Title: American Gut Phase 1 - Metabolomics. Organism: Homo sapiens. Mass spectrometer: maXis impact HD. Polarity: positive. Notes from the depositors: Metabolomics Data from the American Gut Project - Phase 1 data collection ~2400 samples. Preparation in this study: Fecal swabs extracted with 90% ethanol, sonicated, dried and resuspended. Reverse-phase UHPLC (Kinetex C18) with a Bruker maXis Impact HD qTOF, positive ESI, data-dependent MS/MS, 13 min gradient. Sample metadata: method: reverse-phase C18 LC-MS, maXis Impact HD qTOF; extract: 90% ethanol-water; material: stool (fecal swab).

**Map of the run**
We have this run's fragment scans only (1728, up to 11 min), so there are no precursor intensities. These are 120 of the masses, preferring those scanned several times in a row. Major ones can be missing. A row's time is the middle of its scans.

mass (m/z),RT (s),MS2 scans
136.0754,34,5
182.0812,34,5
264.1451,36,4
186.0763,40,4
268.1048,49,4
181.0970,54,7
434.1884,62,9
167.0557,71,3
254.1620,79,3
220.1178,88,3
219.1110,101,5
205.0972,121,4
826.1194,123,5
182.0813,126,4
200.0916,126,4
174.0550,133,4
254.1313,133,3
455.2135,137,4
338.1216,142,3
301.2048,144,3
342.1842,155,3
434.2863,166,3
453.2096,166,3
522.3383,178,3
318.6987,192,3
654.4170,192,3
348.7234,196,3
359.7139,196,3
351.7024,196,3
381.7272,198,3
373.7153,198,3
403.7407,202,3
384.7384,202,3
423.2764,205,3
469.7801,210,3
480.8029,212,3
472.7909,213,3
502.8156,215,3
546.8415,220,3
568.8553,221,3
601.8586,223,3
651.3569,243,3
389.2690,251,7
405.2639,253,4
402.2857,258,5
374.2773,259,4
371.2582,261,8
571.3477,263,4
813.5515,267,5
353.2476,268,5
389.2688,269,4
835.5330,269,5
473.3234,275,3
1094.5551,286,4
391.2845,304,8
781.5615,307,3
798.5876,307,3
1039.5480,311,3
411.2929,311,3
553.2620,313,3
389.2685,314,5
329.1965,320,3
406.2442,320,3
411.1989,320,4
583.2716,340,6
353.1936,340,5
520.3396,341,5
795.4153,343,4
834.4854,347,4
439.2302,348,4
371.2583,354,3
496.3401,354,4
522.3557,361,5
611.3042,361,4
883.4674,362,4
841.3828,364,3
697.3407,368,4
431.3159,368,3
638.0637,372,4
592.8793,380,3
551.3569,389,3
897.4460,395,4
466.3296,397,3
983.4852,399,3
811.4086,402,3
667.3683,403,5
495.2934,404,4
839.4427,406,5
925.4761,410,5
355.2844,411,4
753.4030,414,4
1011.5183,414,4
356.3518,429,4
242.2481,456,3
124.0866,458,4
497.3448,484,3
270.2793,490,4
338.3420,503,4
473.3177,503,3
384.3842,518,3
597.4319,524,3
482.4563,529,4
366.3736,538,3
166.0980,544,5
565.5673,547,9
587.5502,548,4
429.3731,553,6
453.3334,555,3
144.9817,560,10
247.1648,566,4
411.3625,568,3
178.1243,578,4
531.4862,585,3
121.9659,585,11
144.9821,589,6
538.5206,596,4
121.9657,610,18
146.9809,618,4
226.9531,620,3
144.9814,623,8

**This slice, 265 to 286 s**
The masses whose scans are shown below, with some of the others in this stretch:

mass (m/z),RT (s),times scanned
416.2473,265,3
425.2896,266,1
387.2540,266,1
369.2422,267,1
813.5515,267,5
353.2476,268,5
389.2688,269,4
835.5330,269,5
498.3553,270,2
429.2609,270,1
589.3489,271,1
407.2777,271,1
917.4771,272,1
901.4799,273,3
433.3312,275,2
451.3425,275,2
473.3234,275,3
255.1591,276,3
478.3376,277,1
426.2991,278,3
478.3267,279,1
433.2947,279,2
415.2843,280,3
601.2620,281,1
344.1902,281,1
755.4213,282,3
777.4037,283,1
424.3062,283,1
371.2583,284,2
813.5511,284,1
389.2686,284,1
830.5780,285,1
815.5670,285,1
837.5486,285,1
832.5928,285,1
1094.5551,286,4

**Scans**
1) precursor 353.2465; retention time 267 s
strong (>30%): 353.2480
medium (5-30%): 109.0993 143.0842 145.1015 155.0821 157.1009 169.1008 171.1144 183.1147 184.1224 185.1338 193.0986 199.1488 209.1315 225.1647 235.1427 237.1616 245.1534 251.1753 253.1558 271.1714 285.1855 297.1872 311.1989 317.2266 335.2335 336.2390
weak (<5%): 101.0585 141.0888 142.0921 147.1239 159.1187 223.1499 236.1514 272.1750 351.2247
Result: The ion is C24H33O2+. A better scan would help confirm this.

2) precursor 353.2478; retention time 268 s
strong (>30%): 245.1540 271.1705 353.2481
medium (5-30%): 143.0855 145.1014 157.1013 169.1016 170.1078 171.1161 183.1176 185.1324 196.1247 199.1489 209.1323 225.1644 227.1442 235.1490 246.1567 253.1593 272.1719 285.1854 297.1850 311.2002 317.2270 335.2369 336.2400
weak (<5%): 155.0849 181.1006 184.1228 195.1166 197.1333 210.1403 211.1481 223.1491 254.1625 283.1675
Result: The ion is C24H33O2+. Estimated probability 1.00. Class: Steroids and steroid derivatives.
Annotated peaks:
- 143.0855 C11H11+
- 145.1014 C11H13+
- 155.0849 C12H11+
- 157.1013 C12H13+
- 169.1016 C13H13+
- 170.1078 C13H14+•
- 171.1161 C13H15+
- 181.1006 C14H13+
- 185.1324 C14H17+
- 195.1166 C15H15+
- 196.1247 C15H16+•
- 209.1323 C16H17+
- 210.1403 C16H18+•
- 211.1481 C16H19+
- 245.1540 C16H21O2+
- 283.1675 C19H23O2+
- 285.1854 C19H25O2+
- 297.1850 C20H25O2+
- 311.2002 C21H27O2+
- 317.2270 C24H29+
- 335.2369 C24H31O+
- 353.2481 C24H33O2+ precursor

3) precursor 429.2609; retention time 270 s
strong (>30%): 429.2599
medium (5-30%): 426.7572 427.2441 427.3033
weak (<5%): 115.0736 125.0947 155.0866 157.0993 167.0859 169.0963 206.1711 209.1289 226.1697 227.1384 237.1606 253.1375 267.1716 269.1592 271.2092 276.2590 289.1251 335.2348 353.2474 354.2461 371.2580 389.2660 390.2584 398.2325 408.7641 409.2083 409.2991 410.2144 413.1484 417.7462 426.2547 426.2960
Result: The ion is C24H38NaO5+. May be an in-source fragment.

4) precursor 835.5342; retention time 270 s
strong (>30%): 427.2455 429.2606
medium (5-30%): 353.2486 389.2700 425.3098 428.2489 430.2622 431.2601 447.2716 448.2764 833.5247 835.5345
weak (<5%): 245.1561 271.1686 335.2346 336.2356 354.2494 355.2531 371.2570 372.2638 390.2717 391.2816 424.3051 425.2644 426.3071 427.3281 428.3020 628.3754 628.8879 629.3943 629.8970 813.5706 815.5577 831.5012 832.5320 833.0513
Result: The ion is C48H76NaO10+. Estimated probability 1.00. Class: Steroids and steroid derivatives.
Annotated peaks:
- 371.2570 C24H35O3+
- 425.3098 C21H45O8+
- 429.2606 C24H38NaO5+
- 431.2601 C20H40NaO8+
- 835.5345 C48H76NaO10+ precursor

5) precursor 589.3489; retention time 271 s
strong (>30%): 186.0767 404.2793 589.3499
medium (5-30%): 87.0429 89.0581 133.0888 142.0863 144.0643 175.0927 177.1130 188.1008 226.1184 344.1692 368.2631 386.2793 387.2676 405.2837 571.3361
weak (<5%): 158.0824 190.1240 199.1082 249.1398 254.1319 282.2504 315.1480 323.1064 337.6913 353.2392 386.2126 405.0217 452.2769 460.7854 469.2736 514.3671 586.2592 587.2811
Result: Ion formula probably C32H49N2O8+. Estimated probability 0.53.
Annotated peaks:
- 87.0429 C4H7O2+
- 142.0863 C7H12NO2+
- 144.0643 C6H10NO3+
- 199.1082 C9H15N2O3+
- 315.1480 C21H19N2O+
- 344.1692 C16H26NO7+
- 368.2631 C17H38NO7+
- 386.2793 C25H38O3+•
- 404.2793 C24H38NO4+
- 452.2769 C28H38NO4+
- 571.3361 C32H47N2O7+
- 589.3499 C32H49N2O8+ precursor

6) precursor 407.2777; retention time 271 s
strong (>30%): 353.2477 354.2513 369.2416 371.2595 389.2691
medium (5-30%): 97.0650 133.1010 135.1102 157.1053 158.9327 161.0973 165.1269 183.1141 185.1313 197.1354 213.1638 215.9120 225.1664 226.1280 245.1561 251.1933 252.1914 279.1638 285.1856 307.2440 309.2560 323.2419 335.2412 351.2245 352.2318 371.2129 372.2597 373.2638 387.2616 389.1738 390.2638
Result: Ion formula probably C24H39O5+.

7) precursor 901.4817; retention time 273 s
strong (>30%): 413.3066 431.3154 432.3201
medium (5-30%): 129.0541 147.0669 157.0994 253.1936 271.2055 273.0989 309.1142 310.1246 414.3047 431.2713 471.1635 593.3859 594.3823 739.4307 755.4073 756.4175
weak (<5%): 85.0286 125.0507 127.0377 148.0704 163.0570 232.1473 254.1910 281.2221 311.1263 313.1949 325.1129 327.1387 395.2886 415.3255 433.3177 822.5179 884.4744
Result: [M+H]+ of C45H72O18; a weak lead is CC1OC(OC2C(OC3CCC4(C)C(=CCC5C4CCC4(C)C5CC5OC6(CCC(CO)CO6)C(C)C54)C3)OC(CO)C(O)C2OC2OC(CO)C(O)C(O)C2O)C(O)C(O)C1O or something close to it. Estimated probability 0.52.
Annotated peaks:
- 127.0377 C6H7O3+
- 129.0541 C6H9O3+
- 253.1936 C19H25+
- 271.2055 C19H27O+
- 431.2713 C33H35+
- 431.3154 C27H43O4+
- 471.1635 C25H27O9+
- 593.3859 C30H57O11+
- 755.4073 C35H63O17+

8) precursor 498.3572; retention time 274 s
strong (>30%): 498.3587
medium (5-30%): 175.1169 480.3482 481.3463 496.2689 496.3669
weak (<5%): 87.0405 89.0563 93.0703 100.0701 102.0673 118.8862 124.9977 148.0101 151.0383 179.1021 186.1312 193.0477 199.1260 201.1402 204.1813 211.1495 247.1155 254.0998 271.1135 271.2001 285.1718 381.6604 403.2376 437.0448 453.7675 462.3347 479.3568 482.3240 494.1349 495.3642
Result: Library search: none. No formula scored well. Losses from the precursor: 2 H2O to 462.3347. Low-mass fragments fit 93.0703 C7H9+.

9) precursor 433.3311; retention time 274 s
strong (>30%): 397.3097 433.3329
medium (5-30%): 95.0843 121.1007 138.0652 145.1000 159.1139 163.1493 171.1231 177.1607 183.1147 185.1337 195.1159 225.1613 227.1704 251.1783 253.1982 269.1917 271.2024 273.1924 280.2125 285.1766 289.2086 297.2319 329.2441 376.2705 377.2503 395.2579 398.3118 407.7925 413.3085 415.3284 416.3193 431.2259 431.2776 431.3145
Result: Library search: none. No formula scored well. Losses from the precursor: 2 H2O to 397.3097. Low-mass fragments fit 171.1231 C7H15N4O+, 138.0652 C6H8N3O+, 121.1007 C9H13+.

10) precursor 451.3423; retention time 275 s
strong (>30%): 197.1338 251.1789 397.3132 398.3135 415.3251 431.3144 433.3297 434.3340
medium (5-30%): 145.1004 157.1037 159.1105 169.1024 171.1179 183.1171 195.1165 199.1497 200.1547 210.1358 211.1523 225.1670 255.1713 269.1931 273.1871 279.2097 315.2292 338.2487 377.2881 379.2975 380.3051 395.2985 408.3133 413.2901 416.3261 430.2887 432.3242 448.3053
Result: The ion is C27H47O5+.

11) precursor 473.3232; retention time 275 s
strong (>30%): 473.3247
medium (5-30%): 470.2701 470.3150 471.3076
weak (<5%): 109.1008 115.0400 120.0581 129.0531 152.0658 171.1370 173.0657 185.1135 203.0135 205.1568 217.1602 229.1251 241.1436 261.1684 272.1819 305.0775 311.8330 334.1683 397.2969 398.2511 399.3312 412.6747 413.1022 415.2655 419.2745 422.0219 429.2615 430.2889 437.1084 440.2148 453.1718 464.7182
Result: Ion formula probably C27H46NaO5+. Another ion of the same compound would help confirm this.

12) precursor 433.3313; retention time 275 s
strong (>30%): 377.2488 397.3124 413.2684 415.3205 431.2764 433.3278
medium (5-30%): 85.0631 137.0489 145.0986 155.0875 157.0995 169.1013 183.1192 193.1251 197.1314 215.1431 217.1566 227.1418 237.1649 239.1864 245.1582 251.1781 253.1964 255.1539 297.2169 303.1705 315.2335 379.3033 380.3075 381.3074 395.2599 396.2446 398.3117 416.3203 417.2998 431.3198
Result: The ion is C27H45O4+.

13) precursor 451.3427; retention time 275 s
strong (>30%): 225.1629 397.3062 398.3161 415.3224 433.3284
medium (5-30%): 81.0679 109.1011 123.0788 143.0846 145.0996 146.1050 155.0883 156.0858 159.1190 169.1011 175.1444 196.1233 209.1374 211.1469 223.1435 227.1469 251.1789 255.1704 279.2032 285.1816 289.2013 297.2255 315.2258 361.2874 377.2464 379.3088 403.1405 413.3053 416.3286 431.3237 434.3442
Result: Ion formula probably C27H47O5+.

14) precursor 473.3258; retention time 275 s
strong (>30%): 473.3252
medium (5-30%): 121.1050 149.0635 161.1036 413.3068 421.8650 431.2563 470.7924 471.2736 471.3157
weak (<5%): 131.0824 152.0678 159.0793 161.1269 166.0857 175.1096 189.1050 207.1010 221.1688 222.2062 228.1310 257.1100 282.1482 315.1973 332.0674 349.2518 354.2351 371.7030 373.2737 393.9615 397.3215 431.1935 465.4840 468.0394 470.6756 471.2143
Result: The ion is C29H45O5+. A better scan would help confirm this.

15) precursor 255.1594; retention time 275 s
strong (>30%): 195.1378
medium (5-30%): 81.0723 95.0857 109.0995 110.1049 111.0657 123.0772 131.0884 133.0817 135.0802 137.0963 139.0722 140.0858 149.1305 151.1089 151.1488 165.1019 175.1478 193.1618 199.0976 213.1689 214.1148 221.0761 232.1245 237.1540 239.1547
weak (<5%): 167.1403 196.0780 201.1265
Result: Ion formula probably C14H23O4+. A better scan would help confirm this. Estimated probability 0.85.
Annotated peaks:
- 95.0857 C7H11+
- 135.0802 C9H11O+
- 137.0963 C9H13O+
- 175.1478 C13H19+
- 195.1378 C12H19O2+
- 201.1265 C14H17O+

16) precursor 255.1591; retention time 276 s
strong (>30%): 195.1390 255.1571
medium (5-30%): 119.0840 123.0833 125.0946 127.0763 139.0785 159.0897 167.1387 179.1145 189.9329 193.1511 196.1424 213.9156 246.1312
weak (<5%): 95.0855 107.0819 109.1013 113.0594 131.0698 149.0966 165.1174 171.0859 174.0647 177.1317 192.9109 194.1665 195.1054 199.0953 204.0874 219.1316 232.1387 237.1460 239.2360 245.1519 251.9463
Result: Ion formula probably C14H23O4+.

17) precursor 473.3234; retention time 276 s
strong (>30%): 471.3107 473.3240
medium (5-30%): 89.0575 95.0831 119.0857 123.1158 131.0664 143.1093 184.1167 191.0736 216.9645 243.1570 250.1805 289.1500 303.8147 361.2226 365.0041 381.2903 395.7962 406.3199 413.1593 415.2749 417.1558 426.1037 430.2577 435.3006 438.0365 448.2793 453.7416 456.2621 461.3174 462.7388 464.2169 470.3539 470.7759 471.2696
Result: The ion is C27H46NaO5+. Another ion of the same compound would help confirm this.

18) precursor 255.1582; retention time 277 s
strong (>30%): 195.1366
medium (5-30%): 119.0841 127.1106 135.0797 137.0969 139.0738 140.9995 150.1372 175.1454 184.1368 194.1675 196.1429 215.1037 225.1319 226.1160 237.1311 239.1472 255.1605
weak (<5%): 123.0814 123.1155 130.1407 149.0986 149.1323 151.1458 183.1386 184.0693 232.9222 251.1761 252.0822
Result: C14H23O4+; most likely C14H22O4 as [M+H]+. No structure assigned. A better scan would help confirm this. Estimated probability 0.74.
Annotated peaks:
- 127.1106 C8H15O+
- 135.0797 C9H11O+
- 149.1323 C11H17+
- 195.1366 C12H19O2+
- 255.1605 C14H23O4+ precursor

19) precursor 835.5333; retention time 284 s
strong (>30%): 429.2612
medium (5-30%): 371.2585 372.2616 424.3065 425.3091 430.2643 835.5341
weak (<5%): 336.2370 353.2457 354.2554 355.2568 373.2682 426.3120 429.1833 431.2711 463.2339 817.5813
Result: The ion is C48H76NaO10+. Estimated probability 1.00.
Annotated peaks:
- 371.2585 C24H35O3+
- 425.3091 C21H45O8+
- 835.5341 C48H76NaO10+ precursor

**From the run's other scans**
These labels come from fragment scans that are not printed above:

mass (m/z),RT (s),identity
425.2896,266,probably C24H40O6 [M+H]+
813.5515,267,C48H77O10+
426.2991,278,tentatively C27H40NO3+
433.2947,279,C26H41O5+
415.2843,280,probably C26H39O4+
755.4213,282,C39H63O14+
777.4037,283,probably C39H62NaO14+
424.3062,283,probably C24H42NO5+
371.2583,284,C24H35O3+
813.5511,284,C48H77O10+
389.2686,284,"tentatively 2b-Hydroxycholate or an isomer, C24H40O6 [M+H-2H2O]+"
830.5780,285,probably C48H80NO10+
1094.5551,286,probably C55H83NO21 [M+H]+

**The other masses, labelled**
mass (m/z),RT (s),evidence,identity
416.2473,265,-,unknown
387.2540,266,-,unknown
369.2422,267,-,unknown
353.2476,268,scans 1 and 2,probably C24H33O2+
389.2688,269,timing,probably [M+H-2H2O]+ of the molecule that gives 425.2896 (C24H40O6)
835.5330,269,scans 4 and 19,C48H76NaO10+
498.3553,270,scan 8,unknown
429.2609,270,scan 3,probably C24H38NaO5+
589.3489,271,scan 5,tentatively C32H49N2O8+
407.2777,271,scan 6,tentatively C24H39O5+
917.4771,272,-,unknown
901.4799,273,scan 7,"tentatively CC1OC(OC2C(OC3CCC4(C)C(=CCC5C4CCC4(C)C5CC5OC6(CCC(CO)CO6)C(C)C54)C3)OC(CO)C(O)C2OC2OC(CO)C(O)C(O)C2O)C(O)C(O)C1O or an isomer, C45H72O18 [M+H]+"
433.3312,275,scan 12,probably C27H45O4+
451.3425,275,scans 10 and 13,probably C27H47O5+
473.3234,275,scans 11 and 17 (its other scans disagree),tentatively C27H46NaO5+
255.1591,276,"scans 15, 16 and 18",probably C14H22O4 [M+H]+
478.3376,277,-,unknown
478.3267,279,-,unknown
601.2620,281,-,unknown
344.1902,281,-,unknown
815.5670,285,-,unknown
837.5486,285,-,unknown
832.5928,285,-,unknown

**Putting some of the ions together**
- At 266 s, 2 masses probably come from one molecule, C24H40O6: 425.2896 [M+H]+ and 389.2688 [M+H-2H2O]+.